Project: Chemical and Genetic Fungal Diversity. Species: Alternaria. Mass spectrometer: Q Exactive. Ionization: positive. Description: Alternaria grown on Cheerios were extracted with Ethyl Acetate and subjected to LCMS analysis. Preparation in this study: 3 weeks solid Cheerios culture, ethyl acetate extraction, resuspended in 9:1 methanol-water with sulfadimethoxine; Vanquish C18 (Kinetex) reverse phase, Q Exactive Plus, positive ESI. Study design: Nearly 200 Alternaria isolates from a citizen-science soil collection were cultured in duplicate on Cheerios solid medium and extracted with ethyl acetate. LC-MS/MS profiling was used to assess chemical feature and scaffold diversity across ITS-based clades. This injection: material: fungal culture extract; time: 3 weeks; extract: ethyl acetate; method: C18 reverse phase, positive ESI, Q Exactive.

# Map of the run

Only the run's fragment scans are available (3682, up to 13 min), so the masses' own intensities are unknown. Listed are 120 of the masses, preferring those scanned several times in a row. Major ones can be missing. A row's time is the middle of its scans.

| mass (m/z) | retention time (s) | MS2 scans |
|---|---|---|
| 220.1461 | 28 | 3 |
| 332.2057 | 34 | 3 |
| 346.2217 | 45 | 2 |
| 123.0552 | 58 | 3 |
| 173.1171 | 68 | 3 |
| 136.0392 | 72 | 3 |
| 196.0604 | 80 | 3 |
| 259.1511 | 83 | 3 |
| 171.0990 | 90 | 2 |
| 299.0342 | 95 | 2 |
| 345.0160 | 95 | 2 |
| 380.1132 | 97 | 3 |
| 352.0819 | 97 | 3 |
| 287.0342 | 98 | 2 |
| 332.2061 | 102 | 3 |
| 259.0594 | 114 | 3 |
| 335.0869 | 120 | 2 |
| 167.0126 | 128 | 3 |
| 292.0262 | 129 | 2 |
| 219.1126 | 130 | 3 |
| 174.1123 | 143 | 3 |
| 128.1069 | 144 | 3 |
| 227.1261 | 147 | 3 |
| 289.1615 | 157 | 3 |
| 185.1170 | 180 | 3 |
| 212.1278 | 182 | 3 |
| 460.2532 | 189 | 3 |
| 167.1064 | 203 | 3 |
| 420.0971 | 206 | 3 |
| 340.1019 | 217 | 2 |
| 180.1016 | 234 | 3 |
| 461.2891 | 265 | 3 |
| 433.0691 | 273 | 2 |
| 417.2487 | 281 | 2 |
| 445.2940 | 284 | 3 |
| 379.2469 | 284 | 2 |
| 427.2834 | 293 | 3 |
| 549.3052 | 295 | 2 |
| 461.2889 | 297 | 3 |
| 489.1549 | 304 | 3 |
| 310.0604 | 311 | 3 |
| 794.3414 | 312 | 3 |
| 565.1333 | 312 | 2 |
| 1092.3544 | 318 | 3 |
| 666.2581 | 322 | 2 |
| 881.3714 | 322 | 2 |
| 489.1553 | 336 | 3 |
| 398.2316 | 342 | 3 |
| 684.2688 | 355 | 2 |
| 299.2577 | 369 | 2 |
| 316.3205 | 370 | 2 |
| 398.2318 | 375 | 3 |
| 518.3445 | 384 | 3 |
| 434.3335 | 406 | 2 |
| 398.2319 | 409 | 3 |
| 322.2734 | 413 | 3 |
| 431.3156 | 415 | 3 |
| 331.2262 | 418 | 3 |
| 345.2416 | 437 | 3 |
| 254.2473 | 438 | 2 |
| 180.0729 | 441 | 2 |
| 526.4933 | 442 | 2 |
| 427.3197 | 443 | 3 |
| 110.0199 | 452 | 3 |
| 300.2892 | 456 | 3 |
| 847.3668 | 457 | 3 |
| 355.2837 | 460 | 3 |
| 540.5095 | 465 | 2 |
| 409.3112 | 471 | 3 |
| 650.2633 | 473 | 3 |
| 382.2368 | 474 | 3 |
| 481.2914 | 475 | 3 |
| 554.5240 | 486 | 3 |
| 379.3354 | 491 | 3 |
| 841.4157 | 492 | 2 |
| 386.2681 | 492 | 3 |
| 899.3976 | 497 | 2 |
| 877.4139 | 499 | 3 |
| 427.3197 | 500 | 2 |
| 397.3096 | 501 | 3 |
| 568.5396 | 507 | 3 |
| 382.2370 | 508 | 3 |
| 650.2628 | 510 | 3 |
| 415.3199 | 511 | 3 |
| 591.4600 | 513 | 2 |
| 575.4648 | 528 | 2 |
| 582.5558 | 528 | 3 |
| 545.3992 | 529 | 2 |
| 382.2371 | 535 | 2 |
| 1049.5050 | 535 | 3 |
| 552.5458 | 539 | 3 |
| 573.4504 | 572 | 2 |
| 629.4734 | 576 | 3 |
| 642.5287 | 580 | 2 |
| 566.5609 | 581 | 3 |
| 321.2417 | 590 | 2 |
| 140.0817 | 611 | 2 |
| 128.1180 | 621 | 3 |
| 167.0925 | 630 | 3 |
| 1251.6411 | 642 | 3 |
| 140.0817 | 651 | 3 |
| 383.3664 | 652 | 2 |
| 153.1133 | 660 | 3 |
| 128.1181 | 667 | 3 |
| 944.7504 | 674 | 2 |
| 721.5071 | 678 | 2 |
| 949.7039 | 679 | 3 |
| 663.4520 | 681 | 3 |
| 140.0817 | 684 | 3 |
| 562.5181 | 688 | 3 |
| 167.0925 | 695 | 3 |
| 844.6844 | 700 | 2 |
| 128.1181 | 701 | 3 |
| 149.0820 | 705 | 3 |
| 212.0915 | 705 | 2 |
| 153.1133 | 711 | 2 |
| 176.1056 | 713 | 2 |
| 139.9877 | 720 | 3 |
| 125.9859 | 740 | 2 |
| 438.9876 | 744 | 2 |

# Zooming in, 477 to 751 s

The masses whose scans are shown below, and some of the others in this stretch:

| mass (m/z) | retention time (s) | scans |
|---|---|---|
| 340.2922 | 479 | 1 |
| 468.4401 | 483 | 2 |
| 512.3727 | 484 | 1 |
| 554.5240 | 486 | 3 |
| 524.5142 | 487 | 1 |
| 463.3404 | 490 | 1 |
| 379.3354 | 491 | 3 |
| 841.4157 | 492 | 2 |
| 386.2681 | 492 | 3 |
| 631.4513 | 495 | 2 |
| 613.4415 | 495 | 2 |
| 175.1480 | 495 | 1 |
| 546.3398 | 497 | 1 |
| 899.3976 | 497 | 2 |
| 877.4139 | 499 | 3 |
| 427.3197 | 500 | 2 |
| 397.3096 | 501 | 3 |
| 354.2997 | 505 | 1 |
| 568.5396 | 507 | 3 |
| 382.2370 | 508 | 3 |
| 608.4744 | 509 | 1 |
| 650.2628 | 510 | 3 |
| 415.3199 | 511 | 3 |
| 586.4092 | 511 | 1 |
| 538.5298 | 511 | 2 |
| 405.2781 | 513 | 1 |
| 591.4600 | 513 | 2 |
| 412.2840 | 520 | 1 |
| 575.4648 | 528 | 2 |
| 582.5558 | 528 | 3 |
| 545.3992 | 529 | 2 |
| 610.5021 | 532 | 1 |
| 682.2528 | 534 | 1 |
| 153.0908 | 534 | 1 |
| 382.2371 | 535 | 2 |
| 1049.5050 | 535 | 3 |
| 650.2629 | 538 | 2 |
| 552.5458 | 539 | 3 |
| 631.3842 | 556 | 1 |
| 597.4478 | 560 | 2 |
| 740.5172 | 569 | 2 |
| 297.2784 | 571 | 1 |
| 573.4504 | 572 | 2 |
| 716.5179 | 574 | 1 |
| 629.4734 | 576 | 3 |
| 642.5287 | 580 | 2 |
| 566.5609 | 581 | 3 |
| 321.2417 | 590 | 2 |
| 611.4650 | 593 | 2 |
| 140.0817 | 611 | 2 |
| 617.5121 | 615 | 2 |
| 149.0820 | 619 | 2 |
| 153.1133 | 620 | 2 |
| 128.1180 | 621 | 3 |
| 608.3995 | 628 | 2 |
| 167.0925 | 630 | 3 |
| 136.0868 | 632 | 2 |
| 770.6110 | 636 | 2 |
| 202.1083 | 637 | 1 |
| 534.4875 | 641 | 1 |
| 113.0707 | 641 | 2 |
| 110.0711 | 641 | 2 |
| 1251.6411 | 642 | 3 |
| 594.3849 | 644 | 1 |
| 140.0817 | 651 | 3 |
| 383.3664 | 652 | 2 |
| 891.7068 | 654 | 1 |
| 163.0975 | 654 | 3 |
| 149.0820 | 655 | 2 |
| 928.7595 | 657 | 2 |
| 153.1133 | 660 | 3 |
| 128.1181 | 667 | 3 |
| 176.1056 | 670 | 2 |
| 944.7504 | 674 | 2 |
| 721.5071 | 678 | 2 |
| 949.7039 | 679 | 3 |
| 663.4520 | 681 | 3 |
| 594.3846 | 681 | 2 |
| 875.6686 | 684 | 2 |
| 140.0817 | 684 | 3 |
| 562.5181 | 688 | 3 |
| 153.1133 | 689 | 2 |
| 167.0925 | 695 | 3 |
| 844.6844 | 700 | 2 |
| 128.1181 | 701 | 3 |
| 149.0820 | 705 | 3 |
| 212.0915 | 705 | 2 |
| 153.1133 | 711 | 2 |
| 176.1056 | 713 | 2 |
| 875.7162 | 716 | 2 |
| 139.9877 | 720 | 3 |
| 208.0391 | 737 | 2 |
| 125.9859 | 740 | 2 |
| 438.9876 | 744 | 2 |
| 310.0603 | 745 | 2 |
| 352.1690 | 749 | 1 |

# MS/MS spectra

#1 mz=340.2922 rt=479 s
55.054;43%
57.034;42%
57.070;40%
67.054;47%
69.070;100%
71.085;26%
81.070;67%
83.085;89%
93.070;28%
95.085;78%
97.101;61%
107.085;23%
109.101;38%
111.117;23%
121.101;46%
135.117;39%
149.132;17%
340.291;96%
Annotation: Best ion formula, uncertain: C21H39O3+. What was isolated is the M+1 isotope of that ion.

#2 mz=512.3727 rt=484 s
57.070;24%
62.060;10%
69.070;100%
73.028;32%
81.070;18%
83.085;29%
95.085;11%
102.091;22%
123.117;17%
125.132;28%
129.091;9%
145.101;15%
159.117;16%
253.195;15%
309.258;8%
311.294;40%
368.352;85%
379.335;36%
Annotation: Best ion formula, uncertain: C32H50NO4+.
Peak formulas, by exact mass: 57.070: C4H9+; 62.060: C2H8NO+; 69.070: C5H9+; 73.028: C3H5O2+; 81.070: C6H9+; 83.085: C6H11+; 95.085: C7H11+; 102.091: C5H12NO+; 123.117: C9H15+; 125.132: C9H17+; 129.091: C7H13O2+; 145.101: C11H13+; 159.117: C12H15+; 253.195: C19H25+; 309.258: C23H33+; 311.294: C20H39O2+; 379.335: C28H43+

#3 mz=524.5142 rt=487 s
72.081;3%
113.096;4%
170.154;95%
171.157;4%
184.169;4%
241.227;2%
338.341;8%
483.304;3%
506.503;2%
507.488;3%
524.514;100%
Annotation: C32H66N3O2+; most likely C32H65N3O2 as [M+H]+. No structure assigned.
Peak formulas, by exact mass: 113.096: C7H13O+; 170.154: C10H20NO+; 184.169: C11H22NO+; 338.341: C22H44NO+; 524.514: C32H66N3O2+ precursor

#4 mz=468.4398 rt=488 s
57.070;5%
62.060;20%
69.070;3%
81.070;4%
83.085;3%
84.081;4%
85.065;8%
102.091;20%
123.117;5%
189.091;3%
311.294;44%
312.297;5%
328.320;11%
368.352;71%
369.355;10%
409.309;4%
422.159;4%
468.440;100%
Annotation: C29H58NO3+; most likely C29H57NO3 as [M+H]+. No structure assigned.
Peak formulas, by exact mass: 57.070: C4H9+; 62.060: C2H8NO+; 69.070: C5H9+; 81.070: C6H9+; 83.085: C6H11+; 84.081: C5H10N+; 85.065: C5H9O+; 102.091: C5H12NO+; 123.117: C9H15+; 311.294: C20H39O2+; 328.320: C20H42NO2+; 368.352: C23H46NO2+; 468.440: C29H58NO3+ precursor
Possible structures for C29H57NO3 [M+H]+ (probability): CCCCCCCCCCCCCCCCCC(=O)OCCN1C(C)(C)CC(O)CC1(C)C: 49%; none of these: 51%

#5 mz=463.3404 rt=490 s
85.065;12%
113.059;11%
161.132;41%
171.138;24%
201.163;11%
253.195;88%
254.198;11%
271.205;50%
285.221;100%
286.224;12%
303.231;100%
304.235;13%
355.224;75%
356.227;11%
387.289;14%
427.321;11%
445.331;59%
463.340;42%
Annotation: The ion is C28H47O5+.
Peak formulas, by exact mass: 85.065: C5H9O+; 113.059: C6H9O2+; 161.132: C12H17+; 171.138: C10H19O2+; 201.163: C15H21+; 253.195: C19H25+; 271.205: C19H27O+; 285.221: C20H29O+; 303.231: C20H31O2+; 387.289: C25H39O3+ (loss of C3H8O2); 427.321: C28H43O3+ (loss of 2 H2O); 445.331: C28H45O4+ (loss of H2O); 463.340: C28H47O5+ precursor

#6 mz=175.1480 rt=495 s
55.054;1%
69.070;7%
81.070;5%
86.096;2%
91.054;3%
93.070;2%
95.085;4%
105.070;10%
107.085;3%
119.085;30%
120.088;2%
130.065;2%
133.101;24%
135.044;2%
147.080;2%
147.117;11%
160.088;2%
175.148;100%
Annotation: The ion is C13H19+.
Peak formulas, by exact mass: 55.054: C4H7+; 69.070: C5H9+; 81.070: C6H9+ (loss of C7H10); 91.054: C7H7+ (loss of C6H12); 93.070: C7H9+ (loss of C6H10); 95.085: C7H11+ (loss of C6H8); 105.070: C8H9+ (loss of C5H10); 107.085: C8H11+ (loss of C5H8); 119.085: C9H11+ (loss of C4H8); 133.101: C10H13+ (loss of C3H6); 147.117: C11H15+ (loss of C2H4); 175.148: C13H19+ precursor
Possible structures for C13H20O [M+H-H2O]+ (probability): 2,5,5-trimethyl-1,3,6,7-tetrahydronaphthalen-2-ol, CC1(O)CC=C2C(=CCCC2(C)C)C1: 12%; CC1=CC2=CC(O)CC(C)(C)C2CC1 (in silico): 3%; none of these: 85%

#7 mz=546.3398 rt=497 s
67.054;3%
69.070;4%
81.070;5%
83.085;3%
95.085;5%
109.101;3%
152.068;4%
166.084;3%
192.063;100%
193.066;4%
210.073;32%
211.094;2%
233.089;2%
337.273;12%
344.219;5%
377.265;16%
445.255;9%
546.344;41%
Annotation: C29H49NNaO7+; most likely C29H49NO7 as [M+Na]+. No structure assigned.
Peak formulas, by exact mass: 81.070: C6H9+; 95.085: C7H11+; 192.063: C8H11NNaO3+; 210.073: C8H13NNaO4+; 337.273: C21H37O3+; 344.219: C19H31NNaO3+; 377.265: C21H38NaO4+; 445.255: C24H38NaO6+; 546.344: C29H49NNaO7+ precursor

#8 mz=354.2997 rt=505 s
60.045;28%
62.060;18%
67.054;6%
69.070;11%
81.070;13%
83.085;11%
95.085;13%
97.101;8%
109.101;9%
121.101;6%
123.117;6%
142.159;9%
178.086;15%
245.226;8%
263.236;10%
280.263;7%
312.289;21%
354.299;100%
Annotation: The ion is C21H40NO3+.
Peak formulas, by exact mass: 60.045: C2H6NO+; 62.060: C2H8NO+; 67.054: C5H7+; 69.070: C5H9+; 81.070: C6H9+; 83.085: C6H11+; 95.085: C7H11+; 97.101: C7H13+; 109.101: C8H13+; 123.117: C9H15+; 142.159: C9H20N+; 245.226: C18H29+; 263.236: C18H31O+ (loss of C3H9NO2); 280.263: C18H34NO+ (loss of C3H6O2); 312.289: C19H38NO2+ (loss of C2H2O); 354.299: C21H40NO3+ precursor

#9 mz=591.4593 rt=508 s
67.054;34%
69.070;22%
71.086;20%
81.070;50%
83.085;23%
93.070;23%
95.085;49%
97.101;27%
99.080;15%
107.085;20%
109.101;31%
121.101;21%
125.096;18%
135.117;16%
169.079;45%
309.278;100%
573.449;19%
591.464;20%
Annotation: The ion is C36H63O6+.
Peak formulas, by exact mass: 67.054: C5H7+; 69.070: C5H9+; 71.086: C5H11+; 81.070: C6H9+; 83.085: C6H11+; 93.070: C7H9+; 95.085: C7H11+; 97.101: C7H13+; 99.080: C6H11O+; 107.085: C8H11+; 109.101: C8H13+; 125.096: C8H13O+; 135.117: C10H15+; 309.278: C20H37O2+; 573.449: C36H61O5+ (loss of H2O); 591.464: C36H63O6+ precursor

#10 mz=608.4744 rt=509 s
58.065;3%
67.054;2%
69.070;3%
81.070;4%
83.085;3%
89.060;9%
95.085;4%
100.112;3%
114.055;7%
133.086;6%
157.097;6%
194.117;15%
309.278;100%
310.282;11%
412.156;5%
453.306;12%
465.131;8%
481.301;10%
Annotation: C32H66NO9+; most likely C32H62O9 as [M+NH4]+. No structure assigned.
Peak formulas, by exact mass: 81.070: C6H9+; 194.117: C11H16NO2+; 309.278: C20H37O2+; 453.306: C22H45O9+
Possible structures for C32H62O9 [M+NH4]+ (probability): CCCCCCCCC=CCCCCCCCC(=O)OCCOCCOCCOCCOCCOCCOCCO (in silico): 18%; none of these: 82%

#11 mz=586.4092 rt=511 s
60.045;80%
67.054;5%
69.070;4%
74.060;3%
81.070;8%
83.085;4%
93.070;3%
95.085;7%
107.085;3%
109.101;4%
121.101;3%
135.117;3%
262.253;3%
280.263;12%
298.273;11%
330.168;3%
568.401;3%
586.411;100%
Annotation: The ion is C35H56NO6+.
Peak formulas, by exact mass: 60.045: C2H6NO+; 67.054: C5H7+; 69.070: C5H9+; 74.060: C3H8NO+; 81.070: C6H9+; 83.085: C6H11+; 95.085: C7H11+; 109.101: C8H13+; 280.263: C18H34NO+; 298.273: C18H36NO2+; 586.411: C35H56NO6+ precursor

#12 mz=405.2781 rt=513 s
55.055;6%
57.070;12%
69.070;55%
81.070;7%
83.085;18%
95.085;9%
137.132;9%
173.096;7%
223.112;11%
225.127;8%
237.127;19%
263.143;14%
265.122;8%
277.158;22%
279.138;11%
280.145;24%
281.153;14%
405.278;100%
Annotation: Best ion formula, uncertain: C28H37O2+.
Peak formulas, by exact mass: 55.055: C4H7+; 57.070: C4H9+; 69.070: C5H9+; 81.070: C6H9+; 83.085: C6H11+; 95.085: C7H11+; 137.132: C10H17+; 173.096: C12H13O+; 223.112: C16H15O+; 225.127: C16H17O+; 237.127: C17H17O+; 263.143: C19H19O+; 265.122: C18H17O2+; 277.158: C20H21O+; 279.138: C19H19O2+; 280.145: C19H20O2+•; 281.153: C19H21O2+; 405.278: C28H37O2+ precursor

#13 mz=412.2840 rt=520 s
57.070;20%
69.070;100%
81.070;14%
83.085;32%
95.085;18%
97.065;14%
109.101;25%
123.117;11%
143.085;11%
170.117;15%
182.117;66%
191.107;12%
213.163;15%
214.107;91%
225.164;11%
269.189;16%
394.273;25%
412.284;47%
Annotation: The ion is C26H38NO3+.
Peak formulas, by exact mass: 57.070: C4H9+; 69.070: C5H9+; 81.070: C6H9+; 83.085: C6H11+; 95.085: C7H11+; 97.065: C6H9O+; 109.101: C8H13+; 123.117: C9H15+; 143.085: C11H11+; 170.117: C9H16NO2+; 182.117: C10H16NO2+; 191.107: C12H15O2+; 213.163: C16H21+; 225.164: C17H21+; 269.189: C19H25O+; 394.273: C26H36NO2+ (loss of H2O); 412.284: C26H38NO3+ precursor

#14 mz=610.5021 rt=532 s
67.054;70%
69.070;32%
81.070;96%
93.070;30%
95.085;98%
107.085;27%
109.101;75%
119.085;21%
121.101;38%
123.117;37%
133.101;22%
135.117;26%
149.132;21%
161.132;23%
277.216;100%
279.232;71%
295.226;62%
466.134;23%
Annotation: Best ion formula, uncertain: C36H68NO6+. This ion alone may not settle the call.
Peak formulas, by exact mass: 67.054: C5H7+; 69.070: C5H9+; 81.070: C6H9+; 93.070: C7H9+; 95.085: C7H11+; 107.085: C8H11+; 109.101: C8H13+; 119.085: C9H11+; 123.117: C9H15+; 133.101: C10H13+; 135.117: C10H15+; 149.132: C11H17+; 161.132: C12H17+; 277.216: C18H29O2+; 279.232: C18H31O2+; 295.226: C18H31O3+

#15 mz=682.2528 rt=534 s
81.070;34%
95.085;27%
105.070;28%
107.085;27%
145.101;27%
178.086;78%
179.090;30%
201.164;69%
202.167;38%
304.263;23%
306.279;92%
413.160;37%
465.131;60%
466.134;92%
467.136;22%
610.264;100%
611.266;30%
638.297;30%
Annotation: Fragments with one fitting formula: 145.101 C11H13+, 107.085 C8H11+, 105.070 C8H9+, 95.085 C7H11+, 81.070 C6H9+. Formula: undetermined. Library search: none.

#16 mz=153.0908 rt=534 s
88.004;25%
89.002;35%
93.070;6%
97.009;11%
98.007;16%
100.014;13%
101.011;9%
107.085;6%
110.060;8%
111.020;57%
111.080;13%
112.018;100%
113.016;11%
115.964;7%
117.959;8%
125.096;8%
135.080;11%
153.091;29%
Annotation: The ion is C9H13O2+. This scan alone may not settle the call. Some main peaks are unassigned, so the spectrum may be mixed.

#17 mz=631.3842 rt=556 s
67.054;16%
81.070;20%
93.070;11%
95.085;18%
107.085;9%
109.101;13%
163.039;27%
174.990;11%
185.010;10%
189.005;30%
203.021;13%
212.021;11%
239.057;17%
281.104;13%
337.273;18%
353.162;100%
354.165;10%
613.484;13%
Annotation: Fragments with one fitting formula: 109.101 C8H13+, 107.085 C8H11+, 95.085 C7H11+, 93.070 C7H9+, 81.070 C6H9+, 67.054 C5H7+. Formula: undetermined. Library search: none.

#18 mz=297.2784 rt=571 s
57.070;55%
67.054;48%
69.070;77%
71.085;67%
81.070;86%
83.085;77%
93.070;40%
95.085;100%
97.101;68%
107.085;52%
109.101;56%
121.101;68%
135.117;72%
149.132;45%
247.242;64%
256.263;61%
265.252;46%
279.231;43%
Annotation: A weak lead: FA 18:1 methyl ester, C19H36O2, [M+H]+.
Peak formulas, by exact mass: 57.070: C4H9+; 67.054: C5H7+; 69.070: C5H9+; 71.085: C5H11+; 81.070: C6H9+; 83.085: C6H11+; 93.070: C7H9+; 95.085: C7H11+; 97.101: C7H13+; 107.085: C8H11+; 109.101: C8H13+; 135.117: C10H15+; 149.132: C11H17+; 247.242: C18H31+; 265.252: C18H33O+ (loss of CH4O)

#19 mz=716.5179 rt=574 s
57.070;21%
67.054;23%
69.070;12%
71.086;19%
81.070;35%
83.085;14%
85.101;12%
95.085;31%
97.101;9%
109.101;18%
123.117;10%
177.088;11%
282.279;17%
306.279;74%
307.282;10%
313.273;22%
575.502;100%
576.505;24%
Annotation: Fragments with one fitting formula: 123.117 C9H15+, 109.101 C8H13+, 97.101 C7H13+, 95.085 C7H11+, 85.101 C6H13+, 83.085 C6H11+, 81.070 C6H9+, 71.086 C5H11+, 69.070 C5H9+, 67.054 C5H7+, 57.070 C4H9+. Formula: undetermined. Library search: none.

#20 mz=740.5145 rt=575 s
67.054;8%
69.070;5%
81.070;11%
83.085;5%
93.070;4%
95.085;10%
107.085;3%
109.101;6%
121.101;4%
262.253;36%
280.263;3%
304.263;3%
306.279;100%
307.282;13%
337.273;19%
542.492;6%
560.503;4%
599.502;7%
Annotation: Fragments with one fitting formula: 109.101 C8H13+, 95.085 C7H11+, 81.070 C6H9+, 69.070 C5H9+, 67.054 C5H7+. Formula: undetermined. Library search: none.

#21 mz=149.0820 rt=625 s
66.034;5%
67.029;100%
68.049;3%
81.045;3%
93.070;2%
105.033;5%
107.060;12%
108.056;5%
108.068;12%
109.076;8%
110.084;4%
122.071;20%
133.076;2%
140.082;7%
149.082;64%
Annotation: The ion is C7H9N4+.
Peak formulas, by exact mass: 66.034: C4H4N+ (loss of C3H5N3); 67.029: C3H3N2+ (loss of C4H6N2); 107.060: C6H7N2+ (loss of CH2N2); 108.056: C5H6N3+ (loss of C2H3N); 108.068: C6H8N2+•; 109.076: C6H9N2+ (loss of CN2); 122.071: C6H8N3+ (loss of HCN); 149.082: C7H9N4+ precursor

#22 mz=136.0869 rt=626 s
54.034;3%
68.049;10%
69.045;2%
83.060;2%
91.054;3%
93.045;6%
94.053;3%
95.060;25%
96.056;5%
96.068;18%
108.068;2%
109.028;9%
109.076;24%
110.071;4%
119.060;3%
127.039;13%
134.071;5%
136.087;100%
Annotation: The ion is C7H10N3+.
Peak formulas, by exact mass: 54.034: C3H4N+ (loss of C4H6N2); 68.049: C4H6N+ (loss of C3H4N2); 69.045: C3H5N2+ (loss of C4H5N); 83.060: C4H7N2+ (loss of C3H3N); 93.045: C5H5N2+ (loss of C2H5N); 94.053: C5H6N2+•; 95.060: C5H7N2+ (loss of C2H3N); 96.056: C4H6N3+ (loss of C3H4); 109.076: C6H9N2+ (loss of HCN); 110.071: C5H8N3+ (loss of C2H2); 119.060: C7H7N2+ (loss of NH3); 136.087: C7H10N3+ precursor

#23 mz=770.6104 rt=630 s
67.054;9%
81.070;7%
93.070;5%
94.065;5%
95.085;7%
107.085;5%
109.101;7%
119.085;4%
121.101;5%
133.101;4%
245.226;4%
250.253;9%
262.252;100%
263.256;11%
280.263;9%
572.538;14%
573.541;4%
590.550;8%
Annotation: C44H84NO9+; most likely C44H83NO9 as [M+H]+. No structure assigned.
Peak formulas, by exact mass: 67.054: C5H7+; 81.070: C6H9+; 93.070: C7H9+; 94.065: C6H8N+; 95.085: C7H11+; 107.085: C8H11+; 109.101: C8H13+; 119.085: C9H11+; 245.226: C18H29+; 250.253: C17H32N+; 262.252: C18H32N+; 280.263: C18H34NO+; 572.538: C38H70NO2+; 590.550: C38H72NO3+

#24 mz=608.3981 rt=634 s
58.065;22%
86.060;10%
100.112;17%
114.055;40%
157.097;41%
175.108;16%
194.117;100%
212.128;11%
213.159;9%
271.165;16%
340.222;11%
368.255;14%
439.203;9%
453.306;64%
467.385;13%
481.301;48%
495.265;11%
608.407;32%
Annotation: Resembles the [M+H]+ spectrum of 3-L-Valinedestruxin B (CCC(C)C1NC(=O)C2CCCN2C(=O)C(CC(C)C)OC(=O)CCNC(=O)C(C)N(C)C(=O)C(C(C)C)NC1=O, m/z 580.3705); the precursor differs by +C2H4. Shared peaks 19, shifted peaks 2. That gives C31H53N5O7 ([M+H]+). The scaffold is a hypothesis.
Peak formulas, by exact mass: 58.065: C3H8N+; 86.060: C4H8NO+; 114.055: C5H8NO2+; 157.097: C7H13N2O2+; 175.108: C7H15N2O3+; 194.117: C11H16NO2+; 212.128: C11H18NO3+; 213.159: C11H21N2O2+; 271.165: C13H23N2O4+; 340.222: C17H30N3O4+; 368.255: C19H34N3O4+; 453.306: C23H41N4O5+; 481.301: C24H41N4O6+; 608.407: C31H54N5O7+ precursor

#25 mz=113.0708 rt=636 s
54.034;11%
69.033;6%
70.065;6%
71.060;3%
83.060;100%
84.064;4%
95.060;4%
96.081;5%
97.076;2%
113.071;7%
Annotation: The ion is C5H9N2O+.
Peak formulas, by exact mass: 54.034: C3H4N+ (loss of C2H5NO); 69.033: C4H5O+ (loss of CH4N2); 70.065: C4H8N+ (loss of HNCO); 83.060: C4H7N2+ (loss of CH2O); 113.071: C5H9N2O+ precursor

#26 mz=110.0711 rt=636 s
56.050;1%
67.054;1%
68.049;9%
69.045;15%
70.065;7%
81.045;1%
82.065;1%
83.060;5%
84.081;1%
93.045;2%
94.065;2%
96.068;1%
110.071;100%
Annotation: The ion is C5H8N3+.
Peak formulas, by exact mass: 56.050: C3H6N+ (loss of C2H2N2); 68.049: C4H6N+ (loss of CH2N2); 69.045: C3H5N2+ (loss of C2H3N); 70.065: C4H8N+ (loss of CN2); 81.045: C4H5N2+ (loss of CH3N); 83.060: C4H7N2+ (loss of HCN); 93.045: C5H5N2+ (loss of NH3); 110.071: C5H8N3+ precursor

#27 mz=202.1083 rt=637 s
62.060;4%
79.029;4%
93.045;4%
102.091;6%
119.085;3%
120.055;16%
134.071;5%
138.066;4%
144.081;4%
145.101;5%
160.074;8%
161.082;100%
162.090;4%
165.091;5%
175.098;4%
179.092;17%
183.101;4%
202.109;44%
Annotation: The ion is C10H12N5+.
Peak formulas, by exact mass: 79.029: C4H3N2+; 120.055: C6H6N3+ (loss of C4H6N2); 134.071: C7H8N3+ (loss of C3H4N2); 161.082: C8H9N4+ (loss of C2H3N); 175.098: C9H11N4+ (loss of HCN); 202.109: C10H12N5+ precursor

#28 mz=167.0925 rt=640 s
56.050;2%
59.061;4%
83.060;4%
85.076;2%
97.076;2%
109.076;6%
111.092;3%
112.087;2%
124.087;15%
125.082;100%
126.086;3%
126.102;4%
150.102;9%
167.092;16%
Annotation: C7H11N4O+; most likely C7H10N4O as [M+H]+. No structure assigned. Class: Organonitrogen compounds.
Peak formulas, by exact mass: 109.076: C6H9N2+ (loss of CH2N2O); 124.087: C6H10N3+ (loss of HNCO); 125.082: C5H9N4+ (loss of C2H2O); 167.092: C7H11N4O+ precursor
Possible structures for C7H10N4O [M+H]+ (probability): CC(=O)Nc1nc(C)nc(C)n1 (in silico): 6%; CC(=O)Nc1nnc(C)c(C)n1 (in silico): 5%; N-[6-(methylamino)pyrimidin-4-yl]acetamide, CNc1cc(NC(C)=O)ncn1: 4%; none of these: 85%

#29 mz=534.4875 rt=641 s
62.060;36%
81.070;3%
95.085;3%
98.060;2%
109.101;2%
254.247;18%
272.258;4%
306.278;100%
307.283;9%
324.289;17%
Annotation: C34H64NO3+; most likely C34H63NO3 as [M+H]+. No structure assigned.
Peak formulas, by exact mass: 62.060: C2H8NO+; 254.247: C16H32NO+; 306.278: C20H36NO+; 324.289: C20H38NO2+
Possible structures for C34H63NO3 [M+H]+ (probability): CCCCCC=CCC=CCCCCCCCC(=O)NCCOC(=O)CCCCCCCCCCCCC (in silico): 17%; CCCCCC=CCC=CCCCCCCCC(=O)OCCNC(=O)CCCCCCCCCCCCC (in silico): 3%; none of these: 80%

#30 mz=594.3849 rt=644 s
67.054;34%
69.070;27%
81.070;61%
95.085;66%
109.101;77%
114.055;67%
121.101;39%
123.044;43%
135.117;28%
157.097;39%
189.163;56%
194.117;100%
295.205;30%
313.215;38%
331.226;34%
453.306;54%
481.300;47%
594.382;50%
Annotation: C30H52N5O7+; most likely C30H51N5O7 as [M+H]+. No structure assigned.
Peak formulas, by exact mass: 67.054: C5H7+; 69.070: C5H9+; 81.070: C6H9+; 95.085: C7H11+; 109.101: C8H13+; 114.055: C5H8NO2+; 123.044: C7H7O2+; 135.117: C10H15+; 157.097: C7H13N2O2+; 189.163: C14H21+; 194.117: C11H16NO2+; 295.205: C21H27O+; 313.215: C21H29O2+; 331.226: C21H31O3+; 453.306: C23H41N4O5+; 481.300: C24H41N4O6+; 594.382: C30H52N5O7+ precursor

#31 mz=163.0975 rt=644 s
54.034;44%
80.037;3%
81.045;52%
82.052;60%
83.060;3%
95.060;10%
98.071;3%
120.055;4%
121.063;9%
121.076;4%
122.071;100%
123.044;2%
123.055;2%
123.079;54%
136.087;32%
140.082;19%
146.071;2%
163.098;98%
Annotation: The ion is C8H11N4+.
Peak formulas, by exact mass: 54.034: C3H4N+; 81.045: C4H5N2+ (loss of C4H6N2); 95.060: C5H7N2+ (loss of C3H4N2); 122.071: C6H8N3+ (loss of C2H3N); 123.079: C6H9N3+•; 136.087: C7H10N3+ (loss of HCN); 163.098: C8H11N4+ precursor

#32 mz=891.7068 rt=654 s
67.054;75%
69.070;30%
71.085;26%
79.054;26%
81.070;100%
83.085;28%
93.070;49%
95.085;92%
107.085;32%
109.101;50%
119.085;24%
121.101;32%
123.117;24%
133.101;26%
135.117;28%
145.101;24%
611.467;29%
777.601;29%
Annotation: Best ion formula, uncertain: C55H96NaO7+.
Peak formulas, by exact mass: 67.054: C5H7+; 69.070: C5H9+; 71.085: C5H11+; 79.054: C6H7+; 81.070: C6H9+; 83.085: C6H11+; 93.070: C7H9+; 95.085: C7H11+; 107.085: C8H11+; 109.101: C8H13+; 119.085: C9H11+; 123.117: C9H15+; 133.101: C10H13+; 135.117: C10H15+; 145.101: C11H13+; 611.467: C39H63O5+; 777.601: C48H82NaO6+

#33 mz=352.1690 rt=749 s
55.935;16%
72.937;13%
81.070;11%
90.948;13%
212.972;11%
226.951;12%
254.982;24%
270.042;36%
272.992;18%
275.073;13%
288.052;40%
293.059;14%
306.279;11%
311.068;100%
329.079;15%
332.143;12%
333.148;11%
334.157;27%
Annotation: Reads as iron adduct ion (FeC18H32O3+).

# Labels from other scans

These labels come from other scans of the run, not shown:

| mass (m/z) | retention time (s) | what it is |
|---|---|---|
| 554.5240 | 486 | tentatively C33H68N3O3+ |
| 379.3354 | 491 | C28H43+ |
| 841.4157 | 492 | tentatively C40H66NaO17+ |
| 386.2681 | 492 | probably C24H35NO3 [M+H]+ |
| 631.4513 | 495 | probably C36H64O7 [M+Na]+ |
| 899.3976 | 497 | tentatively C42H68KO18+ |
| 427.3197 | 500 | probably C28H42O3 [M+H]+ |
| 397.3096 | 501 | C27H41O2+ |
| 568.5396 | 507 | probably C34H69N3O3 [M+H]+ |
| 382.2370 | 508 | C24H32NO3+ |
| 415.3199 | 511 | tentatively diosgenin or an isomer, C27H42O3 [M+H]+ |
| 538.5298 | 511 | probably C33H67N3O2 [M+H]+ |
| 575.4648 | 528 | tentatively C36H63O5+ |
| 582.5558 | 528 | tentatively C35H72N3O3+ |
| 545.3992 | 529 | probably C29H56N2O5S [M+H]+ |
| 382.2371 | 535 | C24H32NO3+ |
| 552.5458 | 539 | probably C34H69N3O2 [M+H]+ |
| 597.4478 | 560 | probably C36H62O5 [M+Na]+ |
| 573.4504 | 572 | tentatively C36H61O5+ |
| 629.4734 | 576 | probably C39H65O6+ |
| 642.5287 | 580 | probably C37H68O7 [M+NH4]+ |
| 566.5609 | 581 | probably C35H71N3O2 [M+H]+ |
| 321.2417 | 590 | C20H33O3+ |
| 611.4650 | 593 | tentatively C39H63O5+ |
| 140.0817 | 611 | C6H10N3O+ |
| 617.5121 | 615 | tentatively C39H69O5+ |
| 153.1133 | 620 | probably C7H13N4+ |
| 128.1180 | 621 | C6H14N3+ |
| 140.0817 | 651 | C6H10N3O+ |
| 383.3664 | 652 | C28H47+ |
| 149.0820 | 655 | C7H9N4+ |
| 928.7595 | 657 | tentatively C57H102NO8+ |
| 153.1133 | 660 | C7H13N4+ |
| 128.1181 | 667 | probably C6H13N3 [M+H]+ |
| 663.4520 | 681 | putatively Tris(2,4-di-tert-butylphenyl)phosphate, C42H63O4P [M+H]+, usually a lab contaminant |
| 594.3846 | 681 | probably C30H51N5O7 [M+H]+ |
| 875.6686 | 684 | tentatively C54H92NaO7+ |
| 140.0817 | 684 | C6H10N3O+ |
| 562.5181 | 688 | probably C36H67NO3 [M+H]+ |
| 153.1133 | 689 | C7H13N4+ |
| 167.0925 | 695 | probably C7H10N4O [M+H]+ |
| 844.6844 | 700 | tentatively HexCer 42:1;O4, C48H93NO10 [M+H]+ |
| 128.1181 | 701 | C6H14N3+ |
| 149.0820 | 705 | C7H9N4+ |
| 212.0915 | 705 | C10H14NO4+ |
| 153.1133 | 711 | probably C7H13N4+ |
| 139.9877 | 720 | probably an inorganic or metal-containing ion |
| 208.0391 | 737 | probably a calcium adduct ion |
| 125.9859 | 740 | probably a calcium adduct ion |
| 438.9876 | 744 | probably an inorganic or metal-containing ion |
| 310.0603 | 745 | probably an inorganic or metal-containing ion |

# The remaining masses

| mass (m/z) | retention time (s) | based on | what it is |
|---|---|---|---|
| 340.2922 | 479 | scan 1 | perhaps an isotope peak of C21H39O3+ |
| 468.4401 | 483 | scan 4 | probably C29H57NO3 [M+H]+ |
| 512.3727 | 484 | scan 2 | tentatively C32H50NO4+ |
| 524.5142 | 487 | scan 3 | probably C32H65N3O2 [M+H]+ |
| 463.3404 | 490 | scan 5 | C28H47O5+ |
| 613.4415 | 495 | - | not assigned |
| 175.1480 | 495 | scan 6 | C13H19+ |
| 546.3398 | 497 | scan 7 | probably C29H49NO7 [M+Na]+ |
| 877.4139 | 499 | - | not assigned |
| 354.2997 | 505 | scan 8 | C21H40NO3+ |
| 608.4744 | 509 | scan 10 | probably C32H62O9 [M+NH4]+ |
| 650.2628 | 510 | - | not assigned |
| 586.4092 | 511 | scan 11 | C35H56NO6+ |
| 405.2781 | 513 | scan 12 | tentatively C28H37O2+ |
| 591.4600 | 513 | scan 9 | C36H63O6+ |
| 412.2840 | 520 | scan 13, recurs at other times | C26H38NO3+ (perhaps background, or a peak's tail) |
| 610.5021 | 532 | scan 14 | tentatively C36H68NO6+ |
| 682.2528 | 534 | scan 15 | not assigned |
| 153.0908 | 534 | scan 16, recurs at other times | probably C9H13O2+ (the spectrum may be mixed) (perhaps background, or a peak's tail) |
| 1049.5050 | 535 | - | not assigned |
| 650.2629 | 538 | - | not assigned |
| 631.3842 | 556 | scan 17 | not assigned |
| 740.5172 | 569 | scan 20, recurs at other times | not assigned (perhaps background, or a peak's tail) |
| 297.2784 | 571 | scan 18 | tentatively FA 18:1 methyl ester, C19H36O2 [M+H]+ |
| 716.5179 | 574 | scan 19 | not assigned |
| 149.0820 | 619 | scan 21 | C7H9N4+ |
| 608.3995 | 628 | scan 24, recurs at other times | probably C31H53N5O7 [M+H]+ (perhaps background, or a peak's tail) |
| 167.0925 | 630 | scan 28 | probably C7H10N4O [M+H]+ |
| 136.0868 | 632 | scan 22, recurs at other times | C7H10N3+ (perhaps background, or a peak's tail) |
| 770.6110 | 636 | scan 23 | probably C44H83NO9 [M+H]+ |
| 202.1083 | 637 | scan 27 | C10H12N5+ |
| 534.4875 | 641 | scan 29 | probably C34H63NO3 [M+H]+ |
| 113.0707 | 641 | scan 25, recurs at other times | C5H9N2O+ (perhaps background, or a peak's tail) |
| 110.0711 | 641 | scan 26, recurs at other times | C5H8N3+ (perhaps background, or a peak's tail) |
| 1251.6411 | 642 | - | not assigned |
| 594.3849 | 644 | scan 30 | probably C30H51N5O7 [M+H]+ |
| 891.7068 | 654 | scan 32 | tentatively C55H96NaO7+ |
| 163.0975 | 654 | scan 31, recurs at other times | C8H11N4+ (perhaps background, or a peak's tail) |
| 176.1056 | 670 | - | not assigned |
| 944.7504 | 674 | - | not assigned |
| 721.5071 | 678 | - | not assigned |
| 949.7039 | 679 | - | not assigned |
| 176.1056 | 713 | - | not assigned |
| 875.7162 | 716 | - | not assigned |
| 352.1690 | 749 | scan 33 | probably an iron adduct ion |